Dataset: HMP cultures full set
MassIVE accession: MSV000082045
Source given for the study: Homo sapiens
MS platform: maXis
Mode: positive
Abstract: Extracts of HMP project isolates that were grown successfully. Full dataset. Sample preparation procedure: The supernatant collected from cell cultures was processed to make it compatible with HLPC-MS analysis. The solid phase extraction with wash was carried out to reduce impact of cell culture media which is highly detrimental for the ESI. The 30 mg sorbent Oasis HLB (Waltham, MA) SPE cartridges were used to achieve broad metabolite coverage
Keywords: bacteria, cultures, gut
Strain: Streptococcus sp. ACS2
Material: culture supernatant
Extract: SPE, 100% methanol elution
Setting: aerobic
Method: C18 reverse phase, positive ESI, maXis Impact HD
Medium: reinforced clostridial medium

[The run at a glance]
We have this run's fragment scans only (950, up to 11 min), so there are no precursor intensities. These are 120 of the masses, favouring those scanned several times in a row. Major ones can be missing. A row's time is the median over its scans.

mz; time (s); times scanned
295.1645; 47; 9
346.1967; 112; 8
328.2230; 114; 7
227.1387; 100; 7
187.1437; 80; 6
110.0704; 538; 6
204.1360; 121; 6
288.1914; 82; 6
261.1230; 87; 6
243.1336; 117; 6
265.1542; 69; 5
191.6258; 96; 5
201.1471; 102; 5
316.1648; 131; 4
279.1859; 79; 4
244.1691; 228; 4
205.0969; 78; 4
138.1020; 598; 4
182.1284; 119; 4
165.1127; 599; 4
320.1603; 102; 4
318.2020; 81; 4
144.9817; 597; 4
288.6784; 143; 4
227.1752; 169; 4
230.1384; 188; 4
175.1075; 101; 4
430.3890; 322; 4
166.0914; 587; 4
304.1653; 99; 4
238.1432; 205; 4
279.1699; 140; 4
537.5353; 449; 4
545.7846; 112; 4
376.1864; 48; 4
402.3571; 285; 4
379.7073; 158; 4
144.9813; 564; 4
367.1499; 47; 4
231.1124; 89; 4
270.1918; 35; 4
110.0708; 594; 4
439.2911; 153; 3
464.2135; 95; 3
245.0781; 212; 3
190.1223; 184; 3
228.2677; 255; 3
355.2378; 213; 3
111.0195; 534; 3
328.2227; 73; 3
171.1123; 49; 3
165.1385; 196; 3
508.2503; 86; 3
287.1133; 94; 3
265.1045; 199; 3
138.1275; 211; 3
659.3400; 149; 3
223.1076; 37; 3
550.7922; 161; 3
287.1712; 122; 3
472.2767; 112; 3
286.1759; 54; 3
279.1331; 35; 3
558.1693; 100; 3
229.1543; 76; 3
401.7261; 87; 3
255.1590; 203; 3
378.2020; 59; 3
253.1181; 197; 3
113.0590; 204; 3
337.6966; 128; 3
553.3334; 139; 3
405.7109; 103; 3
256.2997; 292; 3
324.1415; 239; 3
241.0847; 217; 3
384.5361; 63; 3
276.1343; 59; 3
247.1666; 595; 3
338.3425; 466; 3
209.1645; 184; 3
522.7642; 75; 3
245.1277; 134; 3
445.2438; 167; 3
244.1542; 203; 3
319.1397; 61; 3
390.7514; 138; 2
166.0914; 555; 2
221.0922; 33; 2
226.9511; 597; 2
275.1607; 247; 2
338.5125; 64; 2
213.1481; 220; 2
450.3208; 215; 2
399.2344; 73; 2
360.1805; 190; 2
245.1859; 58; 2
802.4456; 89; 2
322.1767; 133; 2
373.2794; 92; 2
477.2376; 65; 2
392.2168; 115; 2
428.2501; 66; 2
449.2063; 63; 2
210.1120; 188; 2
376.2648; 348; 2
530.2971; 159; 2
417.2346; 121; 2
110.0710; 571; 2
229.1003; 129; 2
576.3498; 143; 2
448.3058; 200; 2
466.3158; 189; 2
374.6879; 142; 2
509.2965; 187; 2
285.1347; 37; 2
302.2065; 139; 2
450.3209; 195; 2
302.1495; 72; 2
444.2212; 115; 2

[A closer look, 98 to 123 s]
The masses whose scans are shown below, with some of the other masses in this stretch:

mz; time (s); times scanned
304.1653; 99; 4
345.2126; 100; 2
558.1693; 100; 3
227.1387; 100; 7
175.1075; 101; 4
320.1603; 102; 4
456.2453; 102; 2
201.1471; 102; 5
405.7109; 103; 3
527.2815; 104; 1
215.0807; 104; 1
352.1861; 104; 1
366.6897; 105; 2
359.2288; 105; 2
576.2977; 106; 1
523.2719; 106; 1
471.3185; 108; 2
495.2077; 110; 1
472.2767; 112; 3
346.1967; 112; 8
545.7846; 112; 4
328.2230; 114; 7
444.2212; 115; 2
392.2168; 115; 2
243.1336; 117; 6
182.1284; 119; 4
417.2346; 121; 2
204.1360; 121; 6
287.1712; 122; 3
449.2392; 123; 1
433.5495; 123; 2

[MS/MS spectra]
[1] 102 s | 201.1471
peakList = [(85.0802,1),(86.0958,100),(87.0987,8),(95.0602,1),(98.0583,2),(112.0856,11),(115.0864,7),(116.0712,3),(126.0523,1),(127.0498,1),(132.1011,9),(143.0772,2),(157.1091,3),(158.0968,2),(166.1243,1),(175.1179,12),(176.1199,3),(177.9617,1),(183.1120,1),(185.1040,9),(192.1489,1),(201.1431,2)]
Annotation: Not annotated.

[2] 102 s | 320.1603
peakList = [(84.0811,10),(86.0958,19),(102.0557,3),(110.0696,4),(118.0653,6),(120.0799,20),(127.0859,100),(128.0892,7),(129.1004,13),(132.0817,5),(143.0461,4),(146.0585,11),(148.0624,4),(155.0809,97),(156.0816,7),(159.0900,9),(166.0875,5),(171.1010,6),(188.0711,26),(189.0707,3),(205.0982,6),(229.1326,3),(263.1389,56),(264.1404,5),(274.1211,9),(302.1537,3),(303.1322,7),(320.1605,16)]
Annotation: Likely Gly-Pro-Phe, NCC(=O)N1CCCC1C(=O)NC(Cc1ccccc1)C(=O)O or a close isomer (C16H21N3O4, [M+H]+).
Peak formulas, by exact mass:
- 84.0811 = C5H10N+
- 86.0958 = C5H12N+
- 110.0696 = C5H8N3+
- 118.0653 = C8H8N+
- 127.0859 = C6H11N2O+
- 129.1004 = C6H13N2O+
- 146.0585 = C9H8NO+
- 155.0809 = C7H11N2O2+
- 159.0900 = C10H11N2+
- 171.1010 = C9H15O3+
- 263.1389 = C14H19N2O3+ (C2H3NO lost)
- 303.1322 = C16H19N2O4+ (NH3 lost)
- 320.1605 = precursor

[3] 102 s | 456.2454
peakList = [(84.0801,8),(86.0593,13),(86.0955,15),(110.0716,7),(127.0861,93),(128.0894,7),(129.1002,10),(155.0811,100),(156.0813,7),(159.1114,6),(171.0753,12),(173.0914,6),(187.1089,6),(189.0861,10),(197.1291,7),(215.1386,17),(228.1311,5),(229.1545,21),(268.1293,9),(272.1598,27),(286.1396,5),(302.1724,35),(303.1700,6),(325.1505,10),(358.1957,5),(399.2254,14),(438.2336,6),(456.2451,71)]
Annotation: Ion C20H34N5O7+, likely [M+H]+ of C20H33N5O7; structure open.
Peak formulas, by exact mass:
- 84.0801 = C5H10N+
- 86.0593 = C4H8NO+
- 86.0955 = C5H12N+
- 110.0716 = C5H8N3+
- 127.0861 = C6H11N2O+
- 155.0811 = C7H11N2O2+
- 159.1114 = C7H15N2O2+
- 171.0753 = C7H11N2O3+
- 173.0914 = C7H13N2O3+
- 189.0861 = C7H13N2O4+
- 215.1386 = C10H19N2O3+
- 229.1545 = C11H21N2O3+
- 272.1598 = C12H22N3O4+
- 302.1724 = C18H24NO3+
- 303.1700 = C17H23N2O3+
- 358.1957 = C16H28N3O6+ (C4H6N2O lost)
- 438.2336 = C20H32N5O6+ (H2O lost)
- 456.2451 = precursor

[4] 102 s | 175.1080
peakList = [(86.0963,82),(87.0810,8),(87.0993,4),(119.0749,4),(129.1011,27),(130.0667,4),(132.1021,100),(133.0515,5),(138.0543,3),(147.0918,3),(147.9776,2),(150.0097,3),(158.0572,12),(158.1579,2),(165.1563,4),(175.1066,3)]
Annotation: Ion C7H15N2O3+, likely [M+H]+ of C7H14N2O3; structure open. Likely class: Carboxylic acids and derivatives.
Ranked candidates for C7H14N2O3 [M+H]+:
- CC(C)CC(NC(N)=O)C(=O)O: 0.43
- 2-(carbamoylamino)-3-methylpentanoic acid, CCC(C)C(NC(N)=O)C(=O)O: 0.09
- something else: 0.48
Peak formulas, by exact mass:
- 86.0963 = C5H12N+ (C2H3NO3 lost)
- 87.0810 = C5H11O+ (C2H4N2O2 lost)
- 129.1011 = C6H13N2O+ (CH2O2 lost)
- 132.1021 = C6H14NO2+ (HNCO lost)
- 175.1066 = precursor

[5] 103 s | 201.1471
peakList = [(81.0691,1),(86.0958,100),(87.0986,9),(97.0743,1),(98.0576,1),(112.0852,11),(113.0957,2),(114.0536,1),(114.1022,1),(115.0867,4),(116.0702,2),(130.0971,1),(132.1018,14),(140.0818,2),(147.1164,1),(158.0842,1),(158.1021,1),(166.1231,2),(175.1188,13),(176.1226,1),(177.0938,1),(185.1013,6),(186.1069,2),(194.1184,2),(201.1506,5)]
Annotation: Low-mass fragments fit 132.1018 C6H14NO2+.

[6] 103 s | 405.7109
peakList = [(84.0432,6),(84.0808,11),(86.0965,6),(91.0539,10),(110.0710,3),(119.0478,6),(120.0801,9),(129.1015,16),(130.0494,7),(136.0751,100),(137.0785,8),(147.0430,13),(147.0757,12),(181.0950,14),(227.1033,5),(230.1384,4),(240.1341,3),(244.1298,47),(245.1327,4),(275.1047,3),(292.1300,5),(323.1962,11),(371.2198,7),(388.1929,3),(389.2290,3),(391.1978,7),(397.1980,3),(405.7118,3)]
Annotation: Low-mass fragments fit 130.0494 C5H8NO3+, 91.0539 C7H7+, 86.0965 C5H12N+, 84.0808 C5H10N+.

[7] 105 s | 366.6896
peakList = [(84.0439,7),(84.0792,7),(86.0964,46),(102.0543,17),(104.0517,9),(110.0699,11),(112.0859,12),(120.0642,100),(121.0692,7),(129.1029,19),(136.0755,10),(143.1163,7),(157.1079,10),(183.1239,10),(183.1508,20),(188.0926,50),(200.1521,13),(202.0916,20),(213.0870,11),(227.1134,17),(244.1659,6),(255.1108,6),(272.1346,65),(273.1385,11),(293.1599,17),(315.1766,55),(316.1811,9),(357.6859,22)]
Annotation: Low-mass fragments fit 120.0642 C4H10NO3+, 102.0543 C4H8NO2+, 86.0964 C5H12N+, 84.0792 C5H10N+, 84.0439 C4H6NO+.

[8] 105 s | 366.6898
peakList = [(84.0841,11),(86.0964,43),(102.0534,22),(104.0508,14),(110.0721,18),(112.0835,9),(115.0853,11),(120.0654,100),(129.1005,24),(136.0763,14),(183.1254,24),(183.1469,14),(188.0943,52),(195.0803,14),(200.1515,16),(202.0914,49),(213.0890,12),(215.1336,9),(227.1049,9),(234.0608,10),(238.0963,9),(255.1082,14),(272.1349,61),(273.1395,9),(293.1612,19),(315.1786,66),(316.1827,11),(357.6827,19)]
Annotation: Low-mass fragments fit 115.0853 C5H11N2O+, 102.0534 C4H8NO2+, 86.0964 C5H12N+.

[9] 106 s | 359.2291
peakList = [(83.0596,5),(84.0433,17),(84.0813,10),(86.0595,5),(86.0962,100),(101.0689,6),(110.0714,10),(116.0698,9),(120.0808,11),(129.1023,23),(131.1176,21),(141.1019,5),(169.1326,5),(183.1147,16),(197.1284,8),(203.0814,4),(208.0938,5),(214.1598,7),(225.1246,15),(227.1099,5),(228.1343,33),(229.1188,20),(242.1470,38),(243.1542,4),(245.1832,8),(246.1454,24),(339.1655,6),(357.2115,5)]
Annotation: Ion C16H31N4O5+, likely [M+H]+ of C16H30N4O5; structure open.
Ranked candidates for C16H30N4O5 [M+H]+:
- Ile-Gln-Val, CCC(C)C(N)C(=O)NC(CCC(N)=O)C(=O)NC(C(=O)O)C(C)C: 0.18
- Leu-Gln-Val, CC(C)CC(N)C(=O)NC(CCC(N)=O)C(=O)NC(C(=O)O)C(C)C: 0.11
- something else: 0.71
Peak formulas, by exact mass:
- 83.0596 = C4H7N2+
- 84.0433 = C4H6NO+
- 84.0813 = C5H10N+
- 86.0595 = C4H8NO+
- 86.0962 = C5H12N+
- 110.0714 = C5H8N3+
- 116.0698 = C5H10NO2+
- 129.1023 = C6H13N2O+
- 131.1176 = C6H15N2O+
- 141.1019 = C7H13N2O+
- 169.1326 = C9H17N2O+
- 183.1147 = C14H15+
- 197.1284 = C10H17N2O2+
- 225.1246 = C14H15N3+•
- 229.1188 = C10H17N2O4+
- 242.1470 = C11H20N3O3+
- 245.1832 = C12H25N2O3+

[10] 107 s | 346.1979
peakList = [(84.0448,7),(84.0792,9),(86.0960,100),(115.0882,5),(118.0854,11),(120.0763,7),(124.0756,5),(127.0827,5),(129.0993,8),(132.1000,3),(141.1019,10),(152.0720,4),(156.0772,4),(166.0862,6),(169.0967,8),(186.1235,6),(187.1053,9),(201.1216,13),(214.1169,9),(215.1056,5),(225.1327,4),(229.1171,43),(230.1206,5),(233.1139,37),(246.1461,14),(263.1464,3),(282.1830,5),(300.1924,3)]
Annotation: Ion C15H28N3O6+, likely [M+H]+ of C15H27N3O6; structure open.
Ranked candidates for C15H27N3O6 [M+H]+:
- Leu-Asp-Val, CC(C)CC(N)C(=O)NC(CC(=O)O)C(=O)NC(C(=O)O)C(C)C: 0.21
- Ile-Asp-Val, CCC(C)C(N)C(=O)NC(CC(=O)O)C(=O)NC(C(=O)O)C(C)C: 0.04
- something else: 0.75
Peak formulas, by exact mass:
- 84.0448 = C4H6NO+
- 84.0792 = C5H10N+
- 86.0960 = C5H12N+
- 118.0854 = C5H12NO2+
- 124.0756 = C7H10NO+
- 141.1019 = C7H13N2O+
- 166.0862 = C9H12NO2+
- 169.0967 = C8H13N2O2+
- 186.1235 = C8H16N3O2+
- 187.1053 = C8H15N2O3+
- 201.1216 = C9H17N2O3+
- 214.1169 = C9H16N3O3+
- 215.1056 = C14H15O2+
- 229.1171 = C10H17N2O4+
- 233.1139 = C12H15N3O2+•

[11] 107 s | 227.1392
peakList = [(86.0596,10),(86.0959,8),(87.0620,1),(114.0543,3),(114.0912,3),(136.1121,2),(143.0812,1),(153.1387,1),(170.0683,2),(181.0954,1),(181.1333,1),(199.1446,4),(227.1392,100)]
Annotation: cyclo(L-Leu-L-4-Hyp), C11H18N2O3, [M+H]+, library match (level 2). SMILES CC(C)CC1NC(=O)C2CC(O)CN2C1=O Isomers are not excluded.
Peak formulas, by exact mass:
- 86.0596 = C4H8NO+
- 86.0959 = C5H12N+
- 114.0543 = C5H8NO2+
- 114.0912 = C6H12NO+
- 136.1121 = C9H14N+ (C2H5NO3 lost)
- 143.0812 = C6H11N2O2+ (C5H8O lost)
- 153.1387 = C9H17N2+ (C2H2O3 lost)
- 181.1333 = C10H17N2O+ (CH2O2 lost)
- 227.1392 = precursor

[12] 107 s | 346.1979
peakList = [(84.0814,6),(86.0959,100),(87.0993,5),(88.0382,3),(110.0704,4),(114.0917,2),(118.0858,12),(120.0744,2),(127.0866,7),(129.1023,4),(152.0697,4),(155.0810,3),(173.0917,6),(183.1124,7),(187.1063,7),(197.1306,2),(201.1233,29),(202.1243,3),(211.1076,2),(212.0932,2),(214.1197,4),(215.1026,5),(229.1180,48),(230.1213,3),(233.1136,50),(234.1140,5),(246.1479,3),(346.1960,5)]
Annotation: Ion C15H28N3O6+, likely [M+H]+ of C15H27N3O6; structure open.
Ranked candidates for C15H27N3O6 [M+H]+:
- Ile-Asp-Val, CCC(C)C(N)C(=O)NC(CC(=O)O)C(=O)NC(C(=O)O)C(C)C: 0.48
- Leu-Asp-Val, CC(C)CC(N)C(=O)NC(CC(=O)O)C(=O)NC(C(=O)O)C(C)C: 0.17
- something else: 0.35
Peak formulas, by exact mass:
- 84.0814 = C5H10N+
- 86.0959 = C5H12N+
- 118.0858 = C5H12NO2+
- 127.0866 = C6H11N2O+
- 152.0697 = C8H10NO2+
- 173.0917 = C7H13N2O3+
- 183.1124 = C9H15N2O2+
- 187.1063 = C8H15N2O3+
- 201.1233 = C9H17N2O3+
- 215.1026 = C9H15N2O4+
- 229.1180 = C10H17N2O4+
- 233.1136 = C9H17N2O5+
- 346.1960 = precursor

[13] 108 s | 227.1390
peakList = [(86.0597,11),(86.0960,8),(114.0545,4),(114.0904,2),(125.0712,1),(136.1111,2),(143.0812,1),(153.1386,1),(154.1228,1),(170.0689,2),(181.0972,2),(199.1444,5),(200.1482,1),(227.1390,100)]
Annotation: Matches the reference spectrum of cyclo(L-Leu-L-4-Hyp). Formula C11H18N2O3, ion [M+H]+, structure CC(C)CC1NC(=O)C2CC(O)CN2C1=O. Regioisomers cannot be ruled out by MS2.
Peak formulas, by exact mass:
- 86.0597 = C4H8NO+
- 86.0960 = C5H12N+
- 114.0545 = C5H8NO2+
- 114.0904 = C6H12NO+
- 136.1111 = C9H14N+ (C2H5NO3 lost)
- 143.0812 = C6H11N2O2+ (C5H8O lost)
- 153.1386 = C9H17N2+ (C2H2O3 lost)
- 199.1444 = C10H19N2O2+ (CO lost)
- 227.1390 = precursor

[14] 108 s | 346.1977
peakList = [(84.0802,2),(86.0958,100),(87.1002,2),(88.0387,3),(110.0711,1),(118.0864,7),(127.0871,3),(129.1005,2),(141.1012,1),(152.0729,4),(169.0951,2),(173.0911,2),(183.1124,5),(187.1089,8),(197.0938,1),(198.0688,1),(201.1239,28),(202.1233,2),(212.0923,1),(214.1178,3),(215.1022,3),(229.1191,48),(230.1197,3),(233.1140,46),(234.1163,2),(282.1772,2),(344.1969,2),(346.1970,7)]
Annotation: [M+H]+ of C15H27N3O6; a weak lead is Leu-Asp-Val, CC(C)CC(N)C(=O)NC(CC(=O)O)C(=O)NC(C(=O)O)C(C)C or something close to it.
Ranked candidates for C15H27N3O6 [M+H]+:
- Leu-Asp-Val, CC(C)CC(N)C(=O)NC(CC(=O)O)C(=O)NC(C(=O)O)C(C)C: 0.22
- Ile-Asp-Val, CCC(C)C(N)C(=O)NC(CC(=O)O)C(=O)NC(C(=O)O)C(C)C: 0.04
- something else: 0.74
Peak formulas, by exact mass:
- 86.0958 = C5H12N+
- 118.0864 = C5H12NO2+
- 183.1124 = C9H15N2O2+
- 201.1239 = C12H15N3+•
- 229.1191 = C13H15N3O+•
- 233.1140 = C12H15N3O2+•
- 346.1970 = precursor

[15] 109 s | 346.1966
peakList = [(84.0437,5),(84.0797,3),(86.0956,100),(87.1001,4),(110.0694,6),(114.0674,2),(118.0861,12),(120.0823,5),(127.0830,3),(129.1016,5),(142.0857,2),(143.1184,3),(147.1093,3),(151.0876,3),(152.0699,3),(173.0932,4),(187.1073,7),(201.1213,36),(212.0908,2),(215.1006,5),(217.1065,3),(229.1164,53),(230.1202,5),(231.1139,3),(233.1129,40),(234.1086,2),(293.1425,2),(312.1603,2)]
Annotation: Ion C15H28N3O6+, likely [M+H]+ of C15H27N3O6; structure open.
Ranked candidates for C15H27N3O6 [M+H]+:
- Ile-Asp-Val, CCC(C)C(N)C(=O)NC(CC(=O)O)C(=O)NC(C(=O)O)C(C)C: 0.48
- Leu-Asp-Val, CC(C)CC(N)C(=O)NC(CC(=O)O)C(=O)NC(C(=O)O)C(C)C: 0.17
- something else: 0.35
Peak formulas, by exact mass:
- 84.0437 = C4H6NO+
- 86.0956 = C5H12N+
- 118.0861 = C5H12NO2+
- 129.1016 = C6H13N2O+
- 187.1073 = C8H15N2O3+
- 201.1213 = C9H17N2O3+
- 215.1006 = C9H15N2O4+
- 229.1164 = C10H17N2O4+
- 233.1129 = C9H17N2O5+

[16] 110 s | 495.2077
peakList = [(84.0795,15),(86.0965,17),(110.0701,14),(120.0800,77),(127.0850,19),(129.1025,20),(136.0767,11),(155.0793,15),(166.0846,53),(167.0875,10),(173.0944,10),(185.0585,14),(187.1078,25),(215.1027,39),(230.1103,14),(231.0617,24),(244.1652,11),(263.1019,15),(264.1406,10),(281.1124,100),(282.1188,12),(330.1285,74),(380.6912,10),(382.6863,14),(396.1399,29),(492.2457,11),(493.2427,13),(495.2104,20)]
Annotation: Best ion formula, uncertain: C22H31N4O9+.
Peak formulas, by exact mass:
- 84.0795 = C5H10N+
- 86.0965 = C5H12N+
- 110.0701 = C5H8N3+
- 127.0850 = C6H11N2O+
- 129.1025 = C6H13N2O+
- 166.0846 = C9H12NO2+
- 173.0944 = C12H13O+
- 185.0585 = C12H9O2+
- 187.1078 = C8H15N2O3+
- 215.1027 = C9H15N2O4+
- 231.0617 = C8H11N2O6+
- 244.1652 = C11H22N3O3+
- 263.1019 = C13H15N2O4+
- 281.1124 = C13H17N2O5+
- 330.1285 = C13H20N3O7+
- 396.1399 = C17H22N3O8+ (C5H9NO lost)
- 495.2104 = precursor

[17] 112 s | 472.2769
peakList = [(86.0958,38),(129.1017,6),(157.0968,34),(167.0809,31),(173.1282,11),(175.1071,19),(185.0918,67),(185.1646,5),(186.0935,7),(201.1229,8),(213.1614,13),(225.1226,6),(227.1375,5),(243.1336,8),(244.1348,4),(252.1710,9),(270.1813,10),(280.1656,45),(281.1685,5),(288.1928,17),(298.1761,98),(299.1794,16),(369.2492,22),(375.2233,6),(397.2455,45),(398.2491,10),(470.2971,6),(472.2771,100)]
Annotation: Ion C21H38N5O7+, likely [M+H]+ of C21H37N5O7; structure open.
Peak formulas, by exact mass:
- 86.0958 = C5H12N+
- 129.1017 = C6H13N2O+
- 157.0968 = C7H13N2O2+
- 167.0809 = C8H11N2O2+
- 173.1282 = C8H17N2O2+
- 175.1071 = C7H15N2O3+
- 185.0918 = C8H13N2O3+
- 185.1646 = C10H21N2O+
- 201.1229 = C9H17N2O3+
- 213.1614 = C16H21+
- 225.1226 = C11H17N2O3+
- 227.1375 = C11H19N2O3+
- 243.1336 = C11H19N2O4+
- 369.2492 = C18H33N4O4+
- 375.2233 = C16H31N4O6+ (C5H7NO lost)
- 397.2455 = C19H33N4O5+ (C2H5NO2 lost)
- 472.2771 = precursor

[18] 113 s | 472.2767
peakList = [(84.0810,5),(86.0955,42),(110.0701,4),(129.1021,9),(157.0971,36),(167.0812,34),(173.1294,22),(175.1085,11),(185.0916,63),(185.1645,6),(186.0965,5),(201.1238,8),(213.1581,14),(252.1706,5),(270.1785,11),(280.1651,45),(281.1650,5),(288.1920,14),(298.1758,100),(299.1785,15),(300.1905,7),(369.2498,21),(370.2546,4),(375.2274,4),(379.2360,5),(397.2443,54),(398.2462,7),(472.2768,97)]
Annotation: Ion C21H38N5O7+, likely [M+H]+ of C21H37N5O7; structure open.
Peak formulas, by exact mass:
- 84.0810 = C5H10N+
- 86.0955 = C5H12N+
- 129.1021 = C6H13N2O+
- 157.0971 = C7H13N2O2+
- 167.0812 = C8H11N2O2+
- 175.1085 = C10H13N3+•
- 185.0916 = C8H13N2O3+
- 185.1645 = C10H21N2O+
- 201.1238 = C9H17N2O3+
- 213.1581 = C11H21N2O2+
- 270.1785 = C13H24N3O3+
- 280.1651 = C14H22N3O3+
- 281.1650 = C18H21N2O+
- 300.1905 = C14H26N3O4+
- 369.2498 = C18H33N4O4+
- 397.2443 = C19H33N4O5+ (C2H5NO2 lost)
- 472.2768 = precursor

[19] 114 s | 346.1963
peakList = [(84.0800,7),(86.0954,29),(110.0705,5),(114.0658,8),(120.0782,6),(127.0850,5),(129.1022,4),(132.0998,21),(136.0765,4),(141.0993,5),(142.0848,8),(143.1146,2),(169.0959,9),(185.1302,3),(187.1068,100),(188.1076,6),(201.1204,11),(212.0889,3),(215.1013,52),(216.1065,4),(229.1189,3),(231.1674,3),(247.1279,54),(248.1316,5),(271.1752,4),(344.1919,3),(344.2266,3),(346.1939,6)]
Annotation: Ion C15H28N3O6+, likely [M+H]+ of C15H27N3O6; structure open.
Ranked candidates for C15H27N3O6 [M+H]+:
- Val-Asp-Ile, CCC(C)C(NC(=O)C(CC(=O)O)NC(=O)C(N)C(C)C)C(=O)O: 0.06
- Asp-Val-Ile, CCC(C)C(NC(=O)C(NC(=O)C(N)CC(=O)O)C(C)C)C(=O)O: 0.04
- Leu-Asp-Val, CC(C)CC(N)C(=O)NC(CC(=O)O)C(=O)NC(C(=O)O)C(C)C: 0.04
- Val-Asp-Leu, CC(C)CC(NC(=O)C(CC(=O)O)NC(=O)C(N)C(C)C)C(=O)O: 0.03
- Asp-Val-Leu, CC(C)CC(NC(=O)C(NC(=O)C(N)CC(=O)O)C(C)C)C(=O)O: 0.03
- something else: 0.80
Peak formulas, by exact mass:
- 84.0800 = C5H10N+
- 86.0954 = C5H12N+
- 110.0705 = C5H8N3+
- 114.0658 = C4H8N3O+
- 127.0850 = C6H11N2O+
- 129.1022 = C6H13N2O+
- 142.0848 = C7H12NO2+
- 169.0959 = C8H13N2O2+
- 187.1068 = C8H15N2O3+
- 215.1013 = C9H15N2O4+
- 247.1279 = C10H19N2O5+ (C5H9NO lost)
- 346.1939 = precursor

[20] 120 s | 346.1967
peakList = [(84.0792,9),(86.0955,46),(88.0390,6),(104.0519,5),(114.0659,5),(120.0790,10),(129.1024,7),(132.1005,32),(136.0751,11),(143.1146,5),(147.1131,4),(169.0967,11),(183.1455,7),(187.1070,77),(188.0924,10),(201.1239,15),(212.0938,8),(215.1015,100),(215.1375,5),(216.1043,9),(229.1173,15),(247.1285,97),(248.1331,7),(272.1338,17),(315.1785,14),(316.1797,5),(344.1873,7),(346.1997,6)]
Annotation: Ion C15H28N3O6+, likely [M+H]+ of C15H27N3O6; structure open.
Ranked candidates for C15H27N3O6 [M+H]+:
- Val-Asp-Ile, CCC(C)C(NC(=O)C(CC(=O)O)NC(=O)C(N)C(C)C)C(=O)O: 0.06
- Asp-Val-Ile, CCC(C)C(NC(=O)C(NC(=O)C(N)CC(=O)O)C(C)C)C(=O)O: 0.04
- Leu-Asp-Val, CC(C)CC(N)C(=O)NC(CC(=O)O)C(=O)NC(C(=O)O)C(C)C: 0.04
- Val-Asp-Leu, CC(C)CC(NC(=O)C(CC(=O)O)NC(=O)C(N)C(C)C)C(=O)O: 0.03
- Asp-Val-Leu, CC(C)CC(NC(=O)C(NC(=O)C(N)CC(=O)O)C(C)C)C(=O)O: 0.03
- something else: 0.80
Peak formulas, by exact mass:
- 84.0792 = C5H10N+
- 86.0955 = C5H12N+
- 88.0390 = C3H6NO2+
- 114.0659 = C4H8N3O+
- 129.1024 = C6H13N2O+
- 132.1005 = C6H14NO2+
- 136.0751 = C8H10NO+
- 147.1131 = C6H15N2O2+
- 169.0967 = C8H13N2O2+
- 187.1070 = C8H15N2O3+
- 201.1239 = C12H15N3+•
- 215.1015 = C9H15N2O4+
- 215.1375 = C10H19N2O3+
- 229.1173 = C10H17N2O4+
- 247.1285 = C10H19N2O5+ (C5H9NO lost)
- 272.1338 = C12H20N2O5+•
- 315.1785 = C14H25N3O5+•

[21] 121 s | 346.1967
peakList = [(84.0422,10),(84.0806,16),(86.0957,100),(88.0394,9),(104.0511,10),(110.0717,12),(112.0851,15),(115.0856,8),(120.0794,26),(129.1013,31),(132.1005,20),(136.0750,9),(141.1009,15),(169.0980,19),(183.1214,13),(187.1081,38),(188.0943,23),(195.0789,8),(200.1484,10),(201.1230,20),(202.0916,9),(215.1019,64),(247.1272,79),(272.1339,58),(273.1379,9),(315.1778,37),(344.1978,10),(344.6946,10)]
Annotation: Best ion formula, uncertain: C15H28N3O6+.
Ranked candidates for C15H27N3O6 [M+H]+:
- Val-Asp-Ile, CCC(C)C(NC(=O)C(CC(=O)O)NC(=O)C(N)C(C)C)C(=O)O: 0.10
- Leu-Asp-Val, CC(C)CC(N)C(=O)NC(CC(=O)O)C(=O)NC(C(=O)O)C(C)C: 0.09
- Val-Asp-Leu, CC(C)CC(NC(=O)C(CC(=O)O)NC(=O)C(N)C(C)C)C(=O)O: 0.08
- Ile-Asp-Val, CCC(C)C(N)C(=O)NC(CC(=O)O)C(=O)NC(C(=O)O)C(C)C: 0.04
- something else: 0.69
Peak formulas, by exact mass:
- 84.0806 = C5H10N+
- 86.0957 = C5H12N+
- 88.0394 = C3H6NO2+
- 112.0851 = C5H10N3+
- 115.0856 = C5H11N2O+
- 129.1013 = C6H13N2O+
- 132.1005 = C6H14NO2+
- 136.0750 = C8H10NO+
- 141.1009 = C7H13N2O+
- 187.1081 = C8H15N2O3+
- 188.0943 = C11H12N2O+•
- 201.1230 = C9H17N2O3+
- 215.1019 = C9H15N2O4+
- 247.1272 = C10H19N2O5+ (C5H9NO lost)
- 272.1339 = C12H20N2O5+•
- 315.1778 = C14H25N3O5+•

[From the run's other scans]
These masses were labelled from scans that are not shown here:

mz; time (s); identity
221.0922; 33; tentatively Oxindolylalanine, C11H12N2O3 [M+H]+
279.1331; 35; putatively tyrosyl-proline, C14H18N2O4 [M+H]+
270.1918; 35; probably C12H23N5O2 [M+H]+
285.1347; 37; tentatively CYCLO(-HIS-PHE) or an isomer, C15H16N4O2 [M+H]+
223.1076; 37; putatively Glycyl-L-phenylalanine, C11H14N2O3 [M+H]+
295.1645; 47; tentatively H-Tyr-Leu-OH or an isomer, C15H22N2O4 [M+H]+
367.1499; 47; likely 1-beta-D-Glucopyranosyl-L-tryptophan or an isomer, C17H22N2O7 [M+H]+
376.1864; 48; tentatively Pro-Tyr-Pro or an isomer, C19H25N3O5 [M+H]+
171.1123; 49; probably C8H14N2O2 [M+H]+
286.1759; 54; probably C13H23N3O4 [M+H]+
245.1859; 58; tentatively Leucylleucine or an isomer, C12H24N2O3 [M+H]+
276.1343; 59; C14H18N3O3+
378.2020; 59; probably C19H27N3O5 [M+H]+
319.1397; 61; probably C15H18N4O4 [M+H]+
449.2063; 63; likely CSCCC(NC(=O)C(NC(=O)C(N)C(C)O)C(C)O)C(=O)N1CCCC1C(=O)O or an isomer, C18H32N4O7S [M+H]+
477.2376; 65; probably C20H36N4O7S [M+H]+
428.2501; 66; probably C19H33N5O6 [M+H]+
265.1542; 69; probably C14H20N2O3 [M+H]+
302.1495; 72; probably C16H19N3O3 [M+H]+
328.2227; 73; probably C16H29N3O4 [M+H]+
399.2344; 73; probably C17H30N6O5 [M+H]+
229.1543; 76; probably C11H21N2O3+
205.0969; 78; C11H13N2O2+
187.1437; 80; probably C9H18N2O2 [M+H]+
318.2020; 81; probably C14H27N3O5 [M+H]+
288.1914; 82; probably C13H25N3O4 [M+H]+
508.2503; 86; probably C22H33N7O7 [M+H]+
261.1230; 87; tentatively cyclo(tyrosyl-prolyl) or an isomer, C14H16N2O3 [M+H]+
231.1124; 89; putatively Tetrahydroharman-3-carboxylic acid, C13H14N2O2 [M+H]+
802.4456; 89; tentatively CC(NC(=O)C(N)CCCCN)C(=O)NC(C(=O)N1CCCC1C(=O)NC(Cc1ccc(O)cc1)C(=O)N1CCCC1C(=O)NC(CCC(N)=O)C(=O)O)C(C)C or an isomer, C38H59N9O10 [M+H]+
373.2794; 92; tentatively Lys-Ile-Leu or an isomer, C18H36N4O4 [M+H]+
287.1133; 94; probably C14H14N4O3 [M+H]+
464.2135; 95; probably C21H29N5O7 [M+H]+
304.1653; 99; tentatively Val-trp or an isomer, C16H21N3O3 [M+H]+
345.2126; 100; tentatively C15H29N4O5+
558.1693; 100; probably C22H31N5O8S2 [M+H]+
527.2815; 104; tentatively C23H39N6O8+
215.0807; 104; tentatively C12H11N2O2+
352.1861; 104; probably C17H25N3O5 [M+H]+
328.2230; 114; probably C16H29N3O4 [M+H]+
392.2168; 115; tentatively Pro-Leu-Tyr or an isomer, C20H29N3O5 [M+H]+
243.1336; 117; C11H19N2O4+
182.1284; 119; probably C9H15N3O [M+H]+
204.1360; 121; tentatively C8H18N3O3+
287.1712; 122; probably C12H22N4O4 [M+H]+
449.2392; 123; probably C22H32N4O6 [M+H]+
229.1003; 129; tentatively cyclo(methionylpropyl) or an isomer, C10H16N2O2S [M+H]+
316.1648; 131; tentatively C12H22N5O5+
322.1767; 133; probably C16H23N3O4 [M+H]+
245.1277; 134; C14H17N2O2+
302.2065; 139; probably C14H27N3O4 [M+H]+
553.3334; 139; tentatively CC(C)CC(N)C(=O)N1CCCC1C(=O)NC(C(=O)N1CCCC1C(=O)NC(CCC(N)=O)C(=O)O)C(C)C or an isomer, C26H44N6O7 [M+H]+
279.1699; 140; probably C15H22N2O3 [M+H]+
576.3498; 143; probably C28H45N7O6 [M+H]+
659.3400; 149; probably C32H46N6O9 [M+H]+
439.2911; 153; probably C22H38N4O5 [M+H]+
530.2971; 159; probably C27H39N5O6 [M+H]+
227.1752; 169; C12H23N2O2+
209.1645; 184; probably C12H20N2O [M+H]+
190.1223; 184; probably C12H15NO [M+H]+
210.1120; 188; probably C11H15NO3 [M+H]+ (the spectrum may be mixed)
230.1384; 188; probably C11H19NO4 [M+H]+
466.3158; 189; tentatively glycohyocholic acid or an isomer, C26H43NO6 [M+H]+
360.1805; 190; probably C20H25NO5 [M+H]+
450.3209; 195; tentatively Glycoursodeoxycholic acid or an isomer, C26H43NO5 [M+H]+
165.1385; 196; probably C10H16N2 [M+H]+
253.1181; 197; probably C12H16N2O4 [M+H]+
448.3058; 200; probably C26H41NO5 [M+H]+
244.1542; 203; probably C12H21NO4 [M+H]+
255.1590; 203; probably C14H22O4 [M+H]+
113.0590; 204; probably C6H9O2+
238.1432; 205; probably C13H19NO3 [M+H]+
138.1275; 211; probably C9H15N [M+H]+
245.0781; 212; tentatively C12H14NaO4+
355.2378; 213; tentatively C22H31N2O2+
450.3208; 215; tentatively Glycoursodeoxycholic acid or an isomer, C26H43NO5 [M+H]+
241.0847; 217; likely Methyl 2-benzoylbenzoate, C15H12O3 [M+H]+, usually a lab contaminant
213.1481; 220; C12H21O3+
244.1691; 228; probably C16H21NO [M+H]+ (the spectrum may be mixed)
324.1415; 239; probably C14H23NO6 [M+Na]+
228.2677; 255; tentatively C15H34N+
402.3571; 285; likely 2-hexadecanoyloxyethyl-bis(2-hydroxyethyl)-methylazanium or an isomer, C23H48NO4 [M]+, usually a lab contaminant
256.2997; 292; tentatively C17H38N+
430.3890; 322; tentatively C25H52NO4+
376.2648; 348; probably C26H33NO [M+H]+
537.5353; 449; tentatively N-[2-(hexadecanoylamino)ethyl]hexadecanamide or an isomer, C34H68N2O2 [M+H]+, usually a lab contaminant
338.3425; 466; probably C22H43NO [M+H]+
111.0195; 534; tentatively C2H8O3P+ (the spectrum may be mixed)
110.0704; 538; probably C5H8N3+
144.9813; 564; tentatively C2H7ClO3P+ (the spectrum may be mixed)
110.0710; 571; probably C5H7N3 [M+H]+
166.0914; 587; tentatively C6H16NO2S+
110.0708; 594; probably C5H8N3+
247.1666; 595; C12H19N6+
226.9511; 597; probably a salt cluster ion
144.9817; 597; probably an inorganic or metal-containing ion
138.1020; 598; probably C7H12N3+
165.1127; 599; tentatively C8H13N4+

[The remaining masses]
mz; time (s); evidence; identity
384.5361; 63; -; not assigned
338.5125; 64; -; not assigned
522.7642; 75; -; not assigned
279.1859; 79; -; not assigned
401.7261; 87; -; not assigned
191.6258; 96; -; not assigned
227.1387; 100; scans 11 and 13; putatively cyclo(L-Leu-L-4-Hyp) or an isomer, C11H18N2O3 [M+H]+
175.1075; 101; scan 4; probably C7H14N2O3 [M+H]+
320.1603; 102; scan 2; likely Gly-Pro-Phe or an isomer, C16H21N3O4 [M+H]+
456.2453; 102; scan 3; probably C20H33N5O7 [M+H]+
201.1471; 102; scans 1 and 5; not assigned
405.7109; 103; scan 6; not assigned
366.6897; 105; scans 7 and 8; not assigned
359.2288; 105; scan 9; probably C16H30N4O5 [M+H]+
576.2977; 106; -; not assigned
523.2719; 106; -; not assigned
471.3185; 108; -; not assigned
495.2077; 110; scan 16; tentatively C22H31N4O9+
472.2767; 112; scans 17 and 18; probably C21H37N5O7 [M+H]+
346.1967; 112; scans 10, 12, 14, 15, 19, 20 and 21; tentatively Leu-Asp-Val or an isomer, C15H27N3O6 [M+H]+
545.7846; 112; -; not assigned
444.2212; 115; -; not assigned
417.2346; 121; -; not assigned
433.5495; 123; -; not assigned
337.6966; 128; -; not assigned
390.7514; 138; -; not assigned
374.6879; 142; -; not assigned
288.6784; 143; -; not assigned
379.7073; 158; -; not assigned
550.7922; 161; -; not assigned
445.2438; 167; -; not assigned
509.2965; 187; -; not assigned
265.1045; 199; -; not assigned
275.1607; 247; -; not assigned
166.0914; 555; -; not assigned